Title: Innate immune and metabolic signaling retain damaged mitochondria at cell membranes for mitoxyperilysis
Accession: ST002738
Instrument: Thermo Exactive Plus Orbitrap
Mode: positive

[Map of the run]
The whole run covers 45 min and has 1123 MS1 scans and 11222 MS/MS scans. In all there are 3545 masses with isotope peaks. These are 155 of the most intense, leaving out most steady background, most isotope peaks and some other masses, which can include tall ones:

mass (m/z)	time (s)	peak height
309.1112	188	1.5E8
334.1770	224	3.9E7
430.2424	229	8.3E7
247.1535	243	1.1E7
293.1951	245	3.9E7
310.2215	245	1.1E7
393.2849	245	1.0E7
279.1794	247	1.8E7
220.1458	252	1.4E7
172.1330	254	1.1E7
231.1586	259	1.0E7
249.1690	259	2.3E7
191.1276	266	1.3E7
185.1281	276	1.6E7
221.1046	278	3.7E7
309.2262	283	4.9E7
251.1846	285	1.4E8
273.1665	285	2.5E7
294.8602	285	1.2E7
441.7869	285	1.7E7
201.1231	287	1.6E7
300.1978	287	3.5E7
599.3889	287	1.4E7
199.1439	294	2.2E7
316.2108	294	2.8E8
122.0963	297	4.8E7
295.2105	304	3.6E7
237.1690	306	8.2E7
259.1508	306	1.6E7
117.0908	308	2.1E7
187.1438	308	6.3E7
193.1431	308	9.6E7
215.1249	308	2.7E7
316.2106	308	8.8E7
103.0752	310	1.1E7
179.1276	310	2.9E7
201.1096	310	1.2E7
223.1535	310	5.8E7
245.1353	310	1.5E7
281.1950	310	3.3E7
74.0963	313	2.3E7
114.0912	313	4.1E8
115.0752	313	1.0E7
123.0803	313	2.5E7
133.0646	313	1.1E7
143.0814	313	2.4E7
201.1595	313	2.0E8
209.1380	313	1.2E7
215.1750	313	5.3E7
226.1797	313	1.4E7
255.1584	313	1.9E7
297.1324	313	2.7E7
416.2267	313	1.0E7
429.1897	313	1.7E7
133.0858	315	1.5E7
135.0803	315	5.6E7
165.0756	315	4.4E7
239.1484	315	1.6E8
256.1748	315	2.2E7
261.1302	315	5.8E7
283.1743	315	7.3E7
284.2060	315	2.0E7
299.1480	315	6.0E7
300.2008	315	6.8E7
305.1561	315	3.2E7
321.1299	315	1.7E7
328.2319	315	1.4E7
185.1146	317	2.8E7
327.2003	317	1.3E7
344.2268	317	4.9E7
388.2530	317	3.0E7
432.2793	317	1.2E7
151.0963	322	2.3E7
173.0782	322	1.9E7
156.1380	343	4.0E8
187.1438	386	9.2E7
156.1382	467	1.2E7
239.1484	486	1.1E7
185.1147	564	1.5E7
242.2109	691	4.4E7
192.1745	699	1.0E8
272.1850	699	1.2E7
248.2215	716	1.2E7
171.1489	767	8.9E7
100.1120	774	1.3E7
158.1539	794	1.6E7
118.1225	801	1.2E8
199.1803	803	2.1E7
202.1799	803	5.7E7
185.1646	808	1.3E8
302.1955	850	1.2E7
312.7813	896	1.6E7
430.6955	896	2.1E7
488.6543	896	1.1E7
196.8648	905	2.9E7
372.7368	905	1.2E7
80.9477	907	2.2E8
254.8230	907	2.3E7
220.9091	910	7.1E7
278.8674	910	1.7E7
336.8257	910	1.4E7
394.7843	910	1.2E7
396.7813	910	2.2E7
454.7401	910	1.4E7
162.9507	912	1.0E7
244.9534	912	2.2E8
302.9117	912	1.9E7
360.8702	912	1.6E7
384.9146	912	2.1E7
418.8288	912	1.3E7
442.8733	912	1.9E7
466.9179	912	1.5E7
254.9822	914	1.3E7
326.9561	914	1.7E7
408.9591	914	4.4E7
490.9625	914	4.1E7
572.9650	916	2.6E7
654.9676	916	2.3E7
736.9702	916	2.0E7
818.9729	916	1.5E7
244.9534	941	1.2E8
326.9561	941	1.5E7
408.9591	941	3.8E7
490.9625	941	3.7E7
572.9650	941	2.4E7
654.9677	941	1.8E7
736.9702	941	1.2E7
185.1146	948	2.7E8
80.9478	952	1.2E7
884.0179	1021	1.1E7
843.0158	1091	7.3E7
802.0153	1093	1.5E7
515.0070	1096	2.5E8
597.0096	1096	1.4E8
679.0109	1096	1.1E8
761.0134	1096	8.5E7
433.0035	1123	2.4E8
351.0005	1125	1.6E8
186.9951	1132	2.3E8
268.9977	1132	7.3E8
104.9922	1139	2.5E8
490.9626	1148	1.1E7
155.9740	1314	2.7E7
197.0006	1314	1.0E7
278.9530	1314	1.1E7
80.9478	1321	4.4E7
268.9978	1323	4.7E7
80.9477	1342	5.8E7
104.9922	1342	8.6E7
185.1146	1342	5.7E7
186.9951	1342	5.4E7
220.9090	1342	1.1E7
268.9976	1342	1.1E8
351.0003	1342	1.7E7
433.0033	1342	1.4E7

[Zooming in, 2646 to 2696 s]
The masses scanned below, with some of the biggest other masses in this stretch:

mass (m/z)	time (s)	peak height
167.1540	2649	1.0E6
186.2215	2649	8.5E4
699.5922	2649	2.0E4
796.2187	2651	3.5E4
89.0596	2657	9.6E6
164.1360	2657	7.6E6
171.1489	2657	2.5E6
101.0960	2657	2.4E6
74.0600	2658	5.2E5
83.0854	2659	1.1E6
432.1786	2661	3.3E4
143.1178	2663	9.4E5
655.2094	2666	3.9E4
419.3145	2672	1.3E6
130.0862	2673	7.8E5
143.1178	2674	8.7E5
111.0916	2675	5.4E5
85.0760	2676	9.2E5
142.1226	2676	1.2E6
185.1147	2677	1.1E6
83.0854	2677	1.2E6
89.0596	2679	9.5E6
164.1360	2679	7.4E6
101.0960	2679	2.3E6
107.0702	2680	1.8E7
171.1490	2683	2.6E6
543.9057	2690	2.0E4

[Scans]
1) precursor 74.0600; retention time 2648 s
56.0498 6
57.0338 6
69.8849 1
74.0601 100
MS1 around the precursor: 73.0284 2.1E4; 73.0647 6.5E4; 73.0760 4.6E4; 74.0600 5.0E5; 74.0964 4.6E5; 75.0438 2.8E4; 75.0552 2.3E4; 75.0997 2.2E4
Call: Composition C3H8NO+; not identified further. A better scan would help confirm this. Confidence 0.98.
Chance of each structure for C3H7NO [M+H]+: Aminoacetone, CC(=O)CN (0.23); Propanamide, CCC(N)=O (0.14); N-Methylacetamide, CNC(C)=O (0.11); not listed (0.52)
Annotated peaks: m/z 56.0498 C3H6N+ (loss of H2O); m/z 57.0338 C3H5O+ (loss of NH3); m/z 74.0601 C3H8NO+ (precursor)

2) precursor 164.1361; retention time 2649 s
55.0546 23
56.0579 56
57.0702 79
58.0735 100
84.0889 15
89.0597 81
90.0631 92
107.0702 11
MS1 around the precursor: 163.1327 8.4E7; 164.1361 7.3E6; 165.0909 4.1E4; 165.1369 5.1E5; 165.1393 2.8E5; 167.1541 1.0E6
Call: No confident match or formula.

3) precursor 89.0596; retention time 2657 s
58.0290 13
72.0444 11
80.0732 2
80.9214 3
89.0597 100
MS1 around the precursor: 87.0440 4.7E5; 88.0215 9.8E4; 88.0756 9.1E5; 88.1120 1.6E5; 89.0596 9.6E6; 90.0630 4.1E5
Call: Composition C4H9O2+; not identified further. Possibly formed in the source.

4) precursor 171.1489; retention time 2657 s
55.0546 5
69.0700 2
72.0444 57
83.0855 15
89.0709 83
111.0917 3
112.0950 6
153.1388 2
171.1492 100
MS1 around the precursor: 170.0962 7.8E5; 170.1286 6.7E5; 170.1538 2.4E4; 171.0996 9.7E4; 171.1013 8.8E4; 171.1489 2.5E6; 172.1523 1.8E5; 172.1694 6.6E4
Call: Likely formula C9H18N2O ([M+H]+, ion C9H19N2O+). Confidence 0.91.
Chance of each structure for C9H18N2O [M+H]+: 3-Cyclohexyl-1,1-dimethylurea, CN(C)C(=O)NC1CCCCC1 (0.28); not listed (0.72)
Annotated peaks: m/z 55.0546 C4H7+; m/z 72.0444 C3H6NO+ (loss of C6H13N); m/z 83.0855 C6H11+ (loss of C3H8N2O); m/z 89.0709 C3H9N2O+ (loss of C6H10); m/z 171.1492 C9H19N2O+ (precursor)

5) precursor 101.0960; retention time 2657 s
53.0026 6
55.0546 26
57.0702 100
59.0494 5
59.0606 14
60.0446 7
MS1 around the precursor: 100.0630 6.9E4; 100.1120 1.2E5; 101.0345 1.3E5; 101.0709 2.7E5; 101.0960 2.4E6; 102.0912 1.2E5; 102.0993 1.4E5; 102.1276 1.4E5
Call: Likely formula C6H12O ([M+H]+, ion C6H13O+). Confidence 0.91. Class: Organooxygen compounds.
Chance of each structure: n-Butyl vinyl ether, C=COCCCC as [M+H]+ (0.16); 2-Butoxyethanol, CCCCOCCO as [M+H-H2O]+ (0.04); 1-ethenoxy-2-methylpropane, C=COCC(C)C as [M+H]+ (0.04); 3-methylpentanal, CCC(C)CC=O as [M+H]+ (0.03); 3,3-Dimethylbutyraldehyde, CC(C)(C)CC=O as [M+H]+ (0.03); not listed (0.70)
Annotated peaks: m/z 55.0546 C4H7+ (loss of C2H6O); m/z 57.0702 C4H9+ (loss of C2H4O); m/z 59.0494 C3H7O+ (loss of C3H6)

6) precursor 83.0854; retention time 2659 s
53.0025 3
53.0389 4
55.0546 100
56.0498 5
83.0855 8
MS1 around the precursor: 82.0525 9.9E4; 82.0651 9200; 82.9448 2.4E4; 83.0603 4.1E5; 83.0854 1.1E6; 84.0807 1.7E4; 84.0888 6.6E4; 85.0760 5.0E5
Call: Composition C6H11+; not identified further. Confidence 0.99.
Annotated peaks: m/z 55.0546 C4H7+ (loss of C2H4); m/z 83.0855 C6H11+ (precursor)

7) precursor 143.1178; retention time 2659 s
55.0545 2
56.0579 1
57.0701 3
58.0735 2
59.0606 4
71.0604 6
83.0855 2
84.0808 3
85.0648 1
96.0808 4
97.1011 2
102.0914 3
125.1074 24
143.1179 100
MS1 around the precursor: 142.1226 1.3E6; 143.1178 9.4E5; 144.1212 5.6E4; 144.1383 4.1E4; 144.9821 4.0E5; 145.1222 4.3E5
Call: Composition C7H15N2O+; not identified further. Confidence 0.92.
Annotated peaks: m/z 55.0545 C4H7+ (loss of C3H8N2O); m/z 57.0701 C4H9+ (loss of C3H6N2O); m/z 59.0606 C2H7N2+ (loss of C5H8O); m/z 71.0604 C3H7N2+ (loss of C4H8O); m/z 83.0855 C6H11+ (loss of CH4N2O); m/z 84.0808 C5H10N+ (loss of C2H5NO); m/z 96.0808 C6H10N+ (loss of CH5NO); m/z 102.0914 C5H12NO+ (loss of C2H3N); m/z 125.1074 C7H13N2+ (loss of H2O); m/z 143.1179 C7H15N2O+ (precursor)

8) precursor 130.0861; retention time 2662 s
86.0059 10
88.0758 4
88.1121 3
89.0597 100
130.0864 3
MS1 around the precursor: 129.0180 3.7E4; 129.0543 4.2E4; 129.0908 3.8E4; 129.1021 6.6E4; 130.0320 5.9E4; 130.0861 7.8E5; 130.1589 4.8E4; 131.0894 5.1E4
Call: Composition C6H12NO2+; not identified further. Confidence 0.98.
Annotated peaks: m/z 89.0597 C4H9O2+ (loss of C2H3N); m/z 130.0864 C6H12NO2+ (precursor)

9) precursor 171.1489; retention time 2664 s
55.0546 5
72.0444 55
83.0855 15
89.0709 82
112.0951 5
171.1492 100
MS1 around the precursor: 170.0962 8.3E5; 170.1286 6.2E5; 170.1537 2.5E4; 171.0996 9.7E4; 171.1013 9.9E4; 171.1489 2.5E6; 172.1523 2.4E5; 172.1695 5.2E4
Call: Likely formula C9H18N2O ([M+H]+, ion C9H19N2O+). Confidence 0.91.
Chance of each structure for C9H18N2O [M+H]+: 3-Cyclohexyl-1,1-dimethylurea, CN(C)C(=O)NC1CCCCC1 (0.28); not listed (0.72)
Annotated peaks: m/z 55.0546 C4H7+; m/z 72.0444 C3H6NO+ (loss of C6H13N); m/z 83.0855 C6H11+ (loss of C3H8N2O); m/z 89.0709 C3H9N2O+ (loss of C6H10); m/z 171.1492 C9H19N2O+ (precursor)

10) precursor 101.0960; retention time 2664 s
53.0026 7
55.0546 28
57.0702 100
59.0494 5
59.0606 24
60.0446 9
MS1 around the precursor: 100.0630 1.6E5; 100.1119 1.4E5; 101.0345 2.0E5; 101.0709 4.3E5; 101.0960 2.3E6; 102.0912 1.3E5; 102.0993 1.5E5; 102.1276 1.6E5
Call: Likely formula C6H12O ([M+H]+, ion C6H13O+). Confidence 0.91. Class: Organooxygen compounds.
Chance of each structure: n-Butyl vinyl ether, C=COCCCC as [M+H]+ (0.16); 2-Butoxyethanol, CCCCOCCO as [M+H-H2O]+ (0.04); 1-ethenoxy-2-methylpropane, C=COCC(C)C as [M+H]+ (0.04); 3-methylpentanal, CCC(C)CC=O as [M+H]+ (0.03); 3,3-Dimethylbutyraldehyde, CC(C)(C)CC=O as [M+H]+ (0.03); not listed (0.70)
Annotated peaks: m/z 55.0546 C4H7+ (loss of C2H6O); m/z 57.0702 C4H9+ (loss of C2H4O); m/z 59.0494 C3H7O+ (loss of C3H6)

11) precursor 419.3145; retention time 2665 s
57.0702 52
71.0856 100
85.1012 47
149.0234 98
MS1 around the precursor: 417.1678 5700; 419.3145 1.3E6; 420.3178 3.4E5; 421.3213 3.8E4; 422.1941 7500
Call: Level 4: C26H43O4+.
Annotated peaks: m/z 57.0702 C4H9+; m/z 71.0856 C5H11+; m/z 85.1012 C6H13+; m/z 149.0234 C8H5O3+

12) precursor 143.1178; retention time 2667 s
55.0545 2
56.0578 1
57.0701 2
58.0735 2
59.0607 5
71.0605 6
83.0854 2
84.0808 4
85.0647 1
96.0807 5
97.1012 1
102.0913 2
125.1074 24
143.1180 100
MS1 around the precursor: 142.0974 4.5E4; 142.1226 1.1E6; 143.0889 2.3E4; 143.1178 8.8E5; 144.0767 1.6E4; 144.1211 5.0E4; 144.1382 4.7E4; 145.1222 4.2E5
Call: Composition C7H15N2O+; not identified further. Confidence 0.92.
Annotated peaks: m/z 55.0545 C4H7+ (loss of C3H8N2O); m/z 57.0701 C4H9+ (loss of C3H6N2O); m/z 59.0607 C2H7N2+ (loss of C5H8O); m/z 71.0605 C3H7N2+ (loss of C4H8O); m/z 83.0854 C6H11+ (loss of CH4N2O); m/z 84.0808 C5H10N+ (loss of C2H5NO); m/z 96.0807 C6H10N+ (loss of CH5NO); m/z 102.0913 C5H12NO+ (loss of C2H3N); m/z 125.1074 C7H13N2+ (loss of H2O); m/z 143.1180 C7H15N2O+ (precursor)

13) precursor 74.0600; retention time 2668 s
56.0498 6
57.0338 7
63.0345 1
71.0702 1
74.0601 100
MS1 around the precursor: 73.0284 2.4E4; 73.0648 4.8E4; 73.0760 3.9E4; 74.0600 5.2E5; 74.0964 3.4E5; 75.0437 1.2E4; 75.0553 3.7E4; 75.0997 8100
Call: Composition C3H8NO+; not identified further. Confidence 1.00.
Chance of each structure for C3H7NO [M+H]+: Aminoacetone, CC(=O)CN (0.25); Propanamide, CCC(N)=O (0.16); N-Methylacetamide, CNC(C)=O (0.13); not listed (0.46)
Annotated peaks: m/z 56.0498 C3H6N+ (loss of H2O); m/z 57.0338 C3H5O+ (loss of NH3); m/z 74.0601 C3H8NO+ (precursor)

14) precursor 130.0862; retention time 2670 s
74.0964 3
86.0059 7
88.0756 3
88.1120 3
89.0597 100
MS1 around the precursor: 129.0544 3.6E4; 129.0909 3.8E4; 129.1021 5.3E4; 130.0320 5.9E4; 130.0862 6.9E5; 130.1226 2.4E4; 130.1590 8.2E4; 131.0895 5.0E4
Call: Composition C6H12NO2+; not identified further. Confidence 0.98.
Annotated peaks: m/z 89.0597 C4H9O2+ (loss of C2H3N)

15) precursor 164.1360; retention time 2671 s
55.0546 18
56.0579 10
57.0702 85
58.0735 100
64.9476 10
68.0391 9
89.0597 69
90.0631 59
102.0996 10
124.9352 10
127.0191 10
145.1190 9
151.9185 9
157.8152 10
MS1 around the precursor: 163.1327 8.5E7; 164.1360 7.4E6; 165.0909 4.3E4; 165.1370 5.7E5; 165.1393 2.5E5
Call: Not annotated.

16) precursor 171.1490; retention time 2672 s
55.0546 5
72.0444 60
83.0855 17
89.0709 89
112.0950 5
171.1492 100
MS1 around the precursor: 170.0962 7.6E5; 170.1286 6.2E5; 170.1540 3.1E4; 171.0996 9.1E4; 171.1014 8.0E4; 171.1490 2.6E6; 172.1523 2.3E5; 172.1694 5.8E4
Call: Likely formula C9H18N2O ([M+H]+, ion C9H19N2O+). Confidence 0.91.
Chance of each structure for C9H18N2O [M+H]+: 3-Cyclohexyl-1,1-dimethylurea, CN(C)C(=O)NC1CCCCC1 (0.28); not listed (0.72)
Annotated peaks: m/z 55.0546 C4H7+; m/z 72.0444 C3H6NO+ (loss of C6H13N); m/z 83.0855 C6H11+ (loss of C3H8N2O); m/z 89.0709 C3H9N2O+ (loss of C6H10); m/z 171.1492 C9H19N2O+ (precursor)

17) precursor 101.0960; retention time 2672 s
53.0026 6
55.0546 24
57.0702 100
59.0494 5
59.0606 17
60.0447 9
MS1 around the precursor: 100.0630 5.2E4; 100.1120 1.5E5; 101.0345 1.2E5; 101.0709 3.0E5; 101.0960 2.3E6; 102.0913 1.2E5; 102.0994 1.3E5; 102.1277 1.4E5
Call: Likely formula C6H12O ([M+H]+, ion C6H13O+). Confidence 0.91. Class: Organooxygen compounds.
Chance of each structure: n-Butyl vinyl ether, C=COCCCC as [M+H]+ (0.16); 2-Butoxyethanol, CCCCOCCO as [M+H-H2O]+ (0.04); 1-ethenoxy-2-methylpropane, C=COCC(C)C as [M+H]+ (0.04); 3-methylpentanal, CCC(C)CC=O as [M+H]+ (0.03); 3,3-Dimethylbutyraldehyde, CC(C)(C)CC=O as [M+H]+ (0.03); not listed (0.70)
Annotated peaks: m/z 55.0546 C4H7+ (loss of C2H6O); m/z 57.0702 C4H9+ (loss of C2H4O); m/z 59.0494 C3H7O+ (loss of C3H6)

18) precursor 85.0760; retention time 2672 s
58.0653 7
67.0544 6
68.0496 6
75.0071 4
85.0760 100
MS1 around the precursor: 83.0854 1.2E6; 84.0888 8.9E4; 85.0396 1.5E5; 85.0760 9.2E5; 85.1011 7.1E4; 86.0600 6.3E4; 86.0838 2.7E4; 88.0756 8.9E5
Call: Composition C4H9N2+; not identified further. Confidence 0.99.
Chance of each structure for C4H8N2 [M+H]+: Dimethylaminoacetonitrile, CN(C)CC#N (0.10); not listed (0.90)
Annotated peaks: m/z 58.0653 C3H8N+ (loss of HCN); m/z 68.0496 C4H6N+ (loss of NH3); m/z 85.0760 C4H9N2+ (precursor)

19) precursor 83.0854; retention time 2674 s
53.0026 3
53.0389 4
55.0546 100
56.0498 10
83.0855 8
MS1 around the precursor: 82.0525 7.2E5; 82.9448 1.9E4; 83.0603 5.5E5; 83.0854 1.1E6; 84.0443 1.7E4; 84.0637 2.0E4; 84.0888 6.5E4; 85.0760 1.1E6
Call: Composition C6H11+; not identified further. Confidence 0.99.
Annotated peaks: m/z 55.0546 C4H7+ (loss of C2H4); m/z 83.0855 C6H11+ (precursor)

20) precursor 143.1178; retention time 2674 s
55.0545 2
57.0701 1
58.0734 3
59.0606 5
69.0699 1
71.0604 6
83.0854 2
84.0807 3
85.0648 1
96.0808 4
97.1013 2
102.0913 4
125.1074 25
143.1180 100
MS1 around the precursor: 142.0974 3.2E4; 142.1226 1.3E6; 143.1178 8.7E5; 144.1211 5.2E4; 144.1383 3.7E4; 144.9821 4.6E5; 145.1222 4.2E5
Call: Composition C7H15N2O+; not identified further. Confidence 0.92.
Annotated peaks: m/z 55.0545 C4H7+ (loss of C3H8N2O); m/z 59.0606 C2H7N2+ (loss of C5H8O); m/z 71.0604 C3H7N2+ (loss of C4H8O); m/z 83.0854 C6H11+ (loss of CH4N2O); m/z 84.0807 C5H10N+ (loss of C2H5NO); m/z 96.0808 C6H10N+ (loss of CH5NO); m/z 102.0913 C5H12NO+ (loss of C2H3N); m/z 125.1074 C7H13N2+ (loss of H2O); m/z 143.1180 C7H15N2O+ (precursor)

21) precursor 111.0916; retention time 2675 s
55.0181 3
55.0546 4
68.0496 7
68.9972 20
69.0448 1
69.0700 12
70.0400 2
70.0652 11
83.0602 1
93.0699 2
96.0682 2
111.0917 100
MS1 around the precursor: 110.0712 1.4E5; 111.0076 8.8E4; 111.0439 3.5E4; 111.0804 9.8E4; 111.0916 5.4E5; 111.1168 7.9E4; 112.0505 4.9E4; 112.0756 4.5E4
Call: Composition C6H11N2+; not identified further. Confidence 0.97.
Annotated peaks: m/z 55.0546 C4H7+ (loss of C2H4N2); m/z 68.0496 C4H6N+ (loss of C2H5N); m/z 69.0700 C5H9+ (loss of CH2N2); m/z 70.0652 C4H8N+ (loss of C2H3N); m/z 111.0917 C6H11N2+ (precursor)

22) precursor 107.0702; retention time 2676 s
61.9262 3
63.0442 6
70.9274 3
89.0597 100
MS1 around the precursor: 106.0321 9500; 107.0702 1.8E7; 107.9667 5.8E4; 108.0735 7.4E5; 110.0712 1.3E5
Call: Composition C4H11O3+; not identified further. Confidence 1.00.
Chance of each structure for C4H10O3 [M+H]+: Diethylene glycol, OCCOCCO (0.11); 1,2,4-Butanetriol, OCCC(O)CO (0.05); not listed (0.84)
Annotated peaks: m/z 63.0442 C2H7O2+ (loss of C2H4O); m/z 89.0597 C4H9O2+ (loss of H2O)

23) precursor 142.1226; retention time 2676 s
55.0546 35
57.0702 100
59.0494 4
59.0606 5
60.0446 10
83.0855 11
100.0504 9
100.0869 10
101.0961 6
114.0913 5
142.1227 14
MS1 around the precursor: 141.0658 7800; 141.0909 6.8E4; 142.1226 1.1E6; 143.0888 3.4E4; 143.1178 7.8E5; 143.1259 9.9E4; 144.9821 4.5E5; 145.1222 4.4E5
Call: Tentative composition C8H16NO+. Confidence 0.80.
Annotated peaks: m/z 55.0546 C4H7+ (loss of C4H9NO); m/z 57.0702 C4H9+ (loss of C4H7NO); m/z 60.0446 C2H6NO+ (loss of C6H10); m/z 83.0855 C6H11+ (loss of C2H5NO); m/z 101.0961 C6H13O+ (loss of C2H3N); m/z 114.0913 C6H12NO+ (loss of C2H4); m/z 142.1227 C8H16NO+ (precursor)

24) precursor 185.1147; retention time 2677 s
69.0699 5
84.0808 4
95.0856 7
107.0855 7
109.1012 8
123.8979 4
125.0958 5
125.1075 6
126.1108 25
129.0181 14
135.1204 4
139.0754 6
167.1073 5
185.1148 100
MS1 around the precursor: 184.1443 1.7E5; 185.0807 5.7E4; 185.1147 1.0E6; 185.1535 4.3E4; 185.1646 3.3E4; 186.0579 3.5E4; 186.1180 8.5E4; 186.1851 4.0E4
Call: Fragments with one fitting formula: 139.0754 C8H11O2+, 125.1075 C7H13N2+.

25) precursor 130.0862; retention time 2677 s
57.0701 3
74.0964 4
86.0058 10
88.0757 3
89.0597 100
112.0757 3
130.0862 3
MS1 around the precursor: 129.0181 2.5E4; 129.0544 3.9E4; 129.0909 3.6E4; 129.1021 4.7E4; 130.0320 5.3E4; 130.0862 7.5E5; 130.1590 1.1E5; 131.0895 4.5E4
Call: Composition C6H12NO2+; not identified further. Confidence 0.98.
Annotated peaks: m/z 74.0964 C4H12N+ (loss of C2O2); m/z 89.0597 C4H9O2+ (loss of C2H3N); m/z 130.0862 C6H12NO2+ (precursor)

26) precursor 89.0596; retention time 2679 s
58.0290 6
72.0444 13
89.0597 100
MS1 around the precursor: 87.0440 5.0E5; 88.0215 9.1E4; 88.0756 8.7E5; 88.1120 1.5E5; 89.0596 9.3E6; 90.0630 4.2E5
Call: Composition C4H9O2+; not identified further. Possibly formed in the source.

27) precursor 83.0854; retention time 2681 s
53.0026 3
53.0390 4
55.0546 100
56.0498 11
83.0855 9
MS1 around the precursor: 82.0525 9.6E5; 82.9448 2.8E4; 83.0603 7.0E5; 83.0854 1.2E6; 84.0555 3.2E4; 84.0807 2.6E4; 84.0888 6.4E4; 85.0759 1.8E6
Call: Composition C6H11+; not identified further. Confidence 0.99.
Annotated peaks: m/z 55.0546 C4H7+ (loss of C2H4); m/z 83.0855 C6H11+ (precursor)

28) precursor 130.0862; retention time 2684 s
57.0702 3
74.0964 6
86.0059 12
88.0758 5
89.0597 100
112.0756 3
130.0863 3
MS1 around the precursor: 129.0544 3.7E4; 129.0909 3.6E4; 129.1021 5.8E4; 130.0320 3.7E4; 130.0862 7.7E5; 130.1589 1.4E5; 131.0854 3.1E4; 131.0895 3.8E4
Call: Composition C6H12NO2+; not identified further. Confidence 0.98.
Annotated peaks: m/z 74.0964 C4H12N+ (loss of C2O2); m/z 88.0758 C4H10NO+ (loss of C2H2O); m/z 89.0597 C4H9O2+ (loss of C2H3N); m/z 130.0863 C6H12NO2+ (precursor)

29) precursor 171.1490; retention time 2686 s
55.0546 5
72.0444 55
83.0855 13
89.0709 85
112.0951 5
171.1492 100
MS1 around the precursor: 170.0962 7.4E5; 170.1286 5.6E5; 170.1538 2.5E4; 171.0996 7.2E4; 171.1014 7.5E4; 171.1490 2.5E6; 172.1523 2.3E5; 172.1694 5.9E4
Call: Likely formula C9H18N2O ([M+H]+, ion C9H19N2O+). Confidence 0.91.
Chance of each structure for C9H18N2O [M+H]+: 3-Cyclohexyl-1,1-dimethylurea, CN(C)C(=O)NC1CCCCC1 (0.28); not listed (0.72)
Annotated peaks: m/z 55.0546 C4H7+; m/z 72.0444 C3H6NO+ (loss of C6H13N); m/z 83.0855 C6H11+ (loss of C3H8N2O); m/z 89.0709 C3H9N2O+ (loss of C6H10); m/z 171.1492 C9H19N2O+ (precursor)

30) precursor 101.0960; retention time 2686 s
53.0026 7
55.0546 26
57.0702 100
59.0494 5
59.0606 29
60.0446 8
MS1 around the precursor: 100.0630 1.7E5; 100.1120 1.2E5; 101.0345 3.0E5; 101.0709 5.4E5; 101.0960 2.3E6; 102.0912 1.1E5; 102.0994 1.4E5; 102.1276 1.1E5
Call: Likely formula C6H12O ([M+H]+, ion C6H13O+). Confidence 0.91. Class: Organooxygen compounds.
Chance of each structure: n-Butyl vinyl ether, C=COCCCC as [M+H]+ (0.16); 2-Butoxyethanol, CCCCOCCO as [M+H-H2O]+ (0.04); 1-ethenoxy-2-methylpropane, C=COCC(C)C as [M+H]+ (0.04); 3-methylpentanal, CCC(C)CC=O as [M+H]+ (0.03); 3,3-Dimethylbutyraldehyde, CC(C)(C)CC=O as [M+H]+ (0.03); not listed (0.70)
Annotated peaks: m/z 55.0546 C4H7+ (loss of C2H6O); m/z 57.0702 C4H9+ (loss of C2H4O); m/z 59.0494 C3H7O+ (loss of C3H6)

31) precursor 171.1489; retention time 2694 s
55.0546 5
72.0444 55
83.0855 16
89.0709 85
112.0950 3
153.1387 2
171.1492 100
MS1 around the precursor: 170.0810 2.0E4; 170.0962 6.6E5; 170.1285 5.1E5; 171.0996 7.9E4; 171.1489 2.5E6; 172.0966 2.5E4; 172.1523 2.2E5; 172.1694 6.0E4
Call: Likely formula C9H18N2O ([M+H]+, ion C9H19N2O+). Confidence 0.91.
Chance of each structure for C9H18N2O [M+H]+: 3-Cyclohexyl-1,1-dimethylurea, CN(C)C(=O)NC1CCCCC1 (0.28); not listed (0.72)
Annotated peaks: m/z 55.0546 C4H7+; m/z 72.0444 C3H6NO+ (loss of C6H13N); m/z 83.0855 C6H11+ (loss of C3H8N2O); m/z 89.0709 C3H9N2O+ (loss of C6H10); m/z 171.1492 C9H19N2O+ (precursor)

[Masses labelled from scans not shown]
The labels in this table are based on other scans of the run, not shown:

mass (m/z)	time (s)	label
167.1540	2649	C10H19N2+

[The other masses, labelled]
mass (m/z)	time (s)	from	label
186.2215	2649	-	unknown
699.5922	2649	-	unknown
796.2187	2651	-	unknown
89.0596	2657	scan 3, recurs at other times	probably C4H9O2+ (perhaps background, or a peak's tail)
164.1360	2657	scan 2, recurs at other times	unknown (perhaps background, or a peak's tail)
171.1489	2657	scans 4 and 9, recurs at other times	probably C9H18N2O [M+H]+ (perhaps background, or a peak's tail)
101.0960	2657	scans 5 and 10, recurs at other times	probably C6H12O [M+H]+ (perhaps background, or a peak's tail)
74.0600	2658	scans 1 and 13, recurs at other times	probably C3H8NO+ (perhaps background, or a peak's tail)
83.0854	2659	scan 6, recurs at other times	C6H11+ (perhaps background, or a peak's tail)
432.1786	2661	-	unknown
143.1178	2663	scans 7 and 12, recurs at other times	C7H15N2O+ (perhaps background, or a peak's tail)
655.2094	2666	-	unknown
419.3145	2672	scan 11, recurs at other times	C26H43O4+ (perhaps background, or a peak's tail)
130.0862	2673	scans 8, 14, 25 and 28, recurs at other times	C6H12NO2+ (perhaps background, or a peak's tail)
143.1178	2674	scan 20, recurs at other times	C7H15N2O+ (perhaps background, or a peak's tail)
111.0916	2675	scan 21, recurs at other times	C6H11N2+ (perhaps background, or a peak's tail)
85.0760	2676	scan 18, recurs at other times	C4H9N2+ (perhaps background, or a peak's tail)
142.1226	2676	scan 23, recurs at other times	tentatively C8H16NO+ (perhaps background, or a peak's tail)
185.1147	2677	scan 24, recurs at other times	unknown (perhaps background, or a peak's tail)
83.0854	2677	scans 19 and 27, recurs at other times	C6H11+ (perhaps background, or a peak's tail)
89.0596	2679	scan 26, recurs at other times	probably C4H9O2+ (perhaps background, or a peak's tail)
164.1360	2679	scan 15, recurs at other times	unknown (perhaps background, or a peak's tail)
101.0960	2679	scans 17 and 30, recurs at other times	probably C6H12O [M+H]+ (perhaps background, or a peak's tail)
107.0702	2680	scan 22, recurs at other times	C4H11O3+ (perhaps background, or a peak's tail)
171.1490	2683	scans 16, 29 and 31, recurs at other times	probably C9H18N2O [M+H]+ (perhaps background, or a peak's tail)
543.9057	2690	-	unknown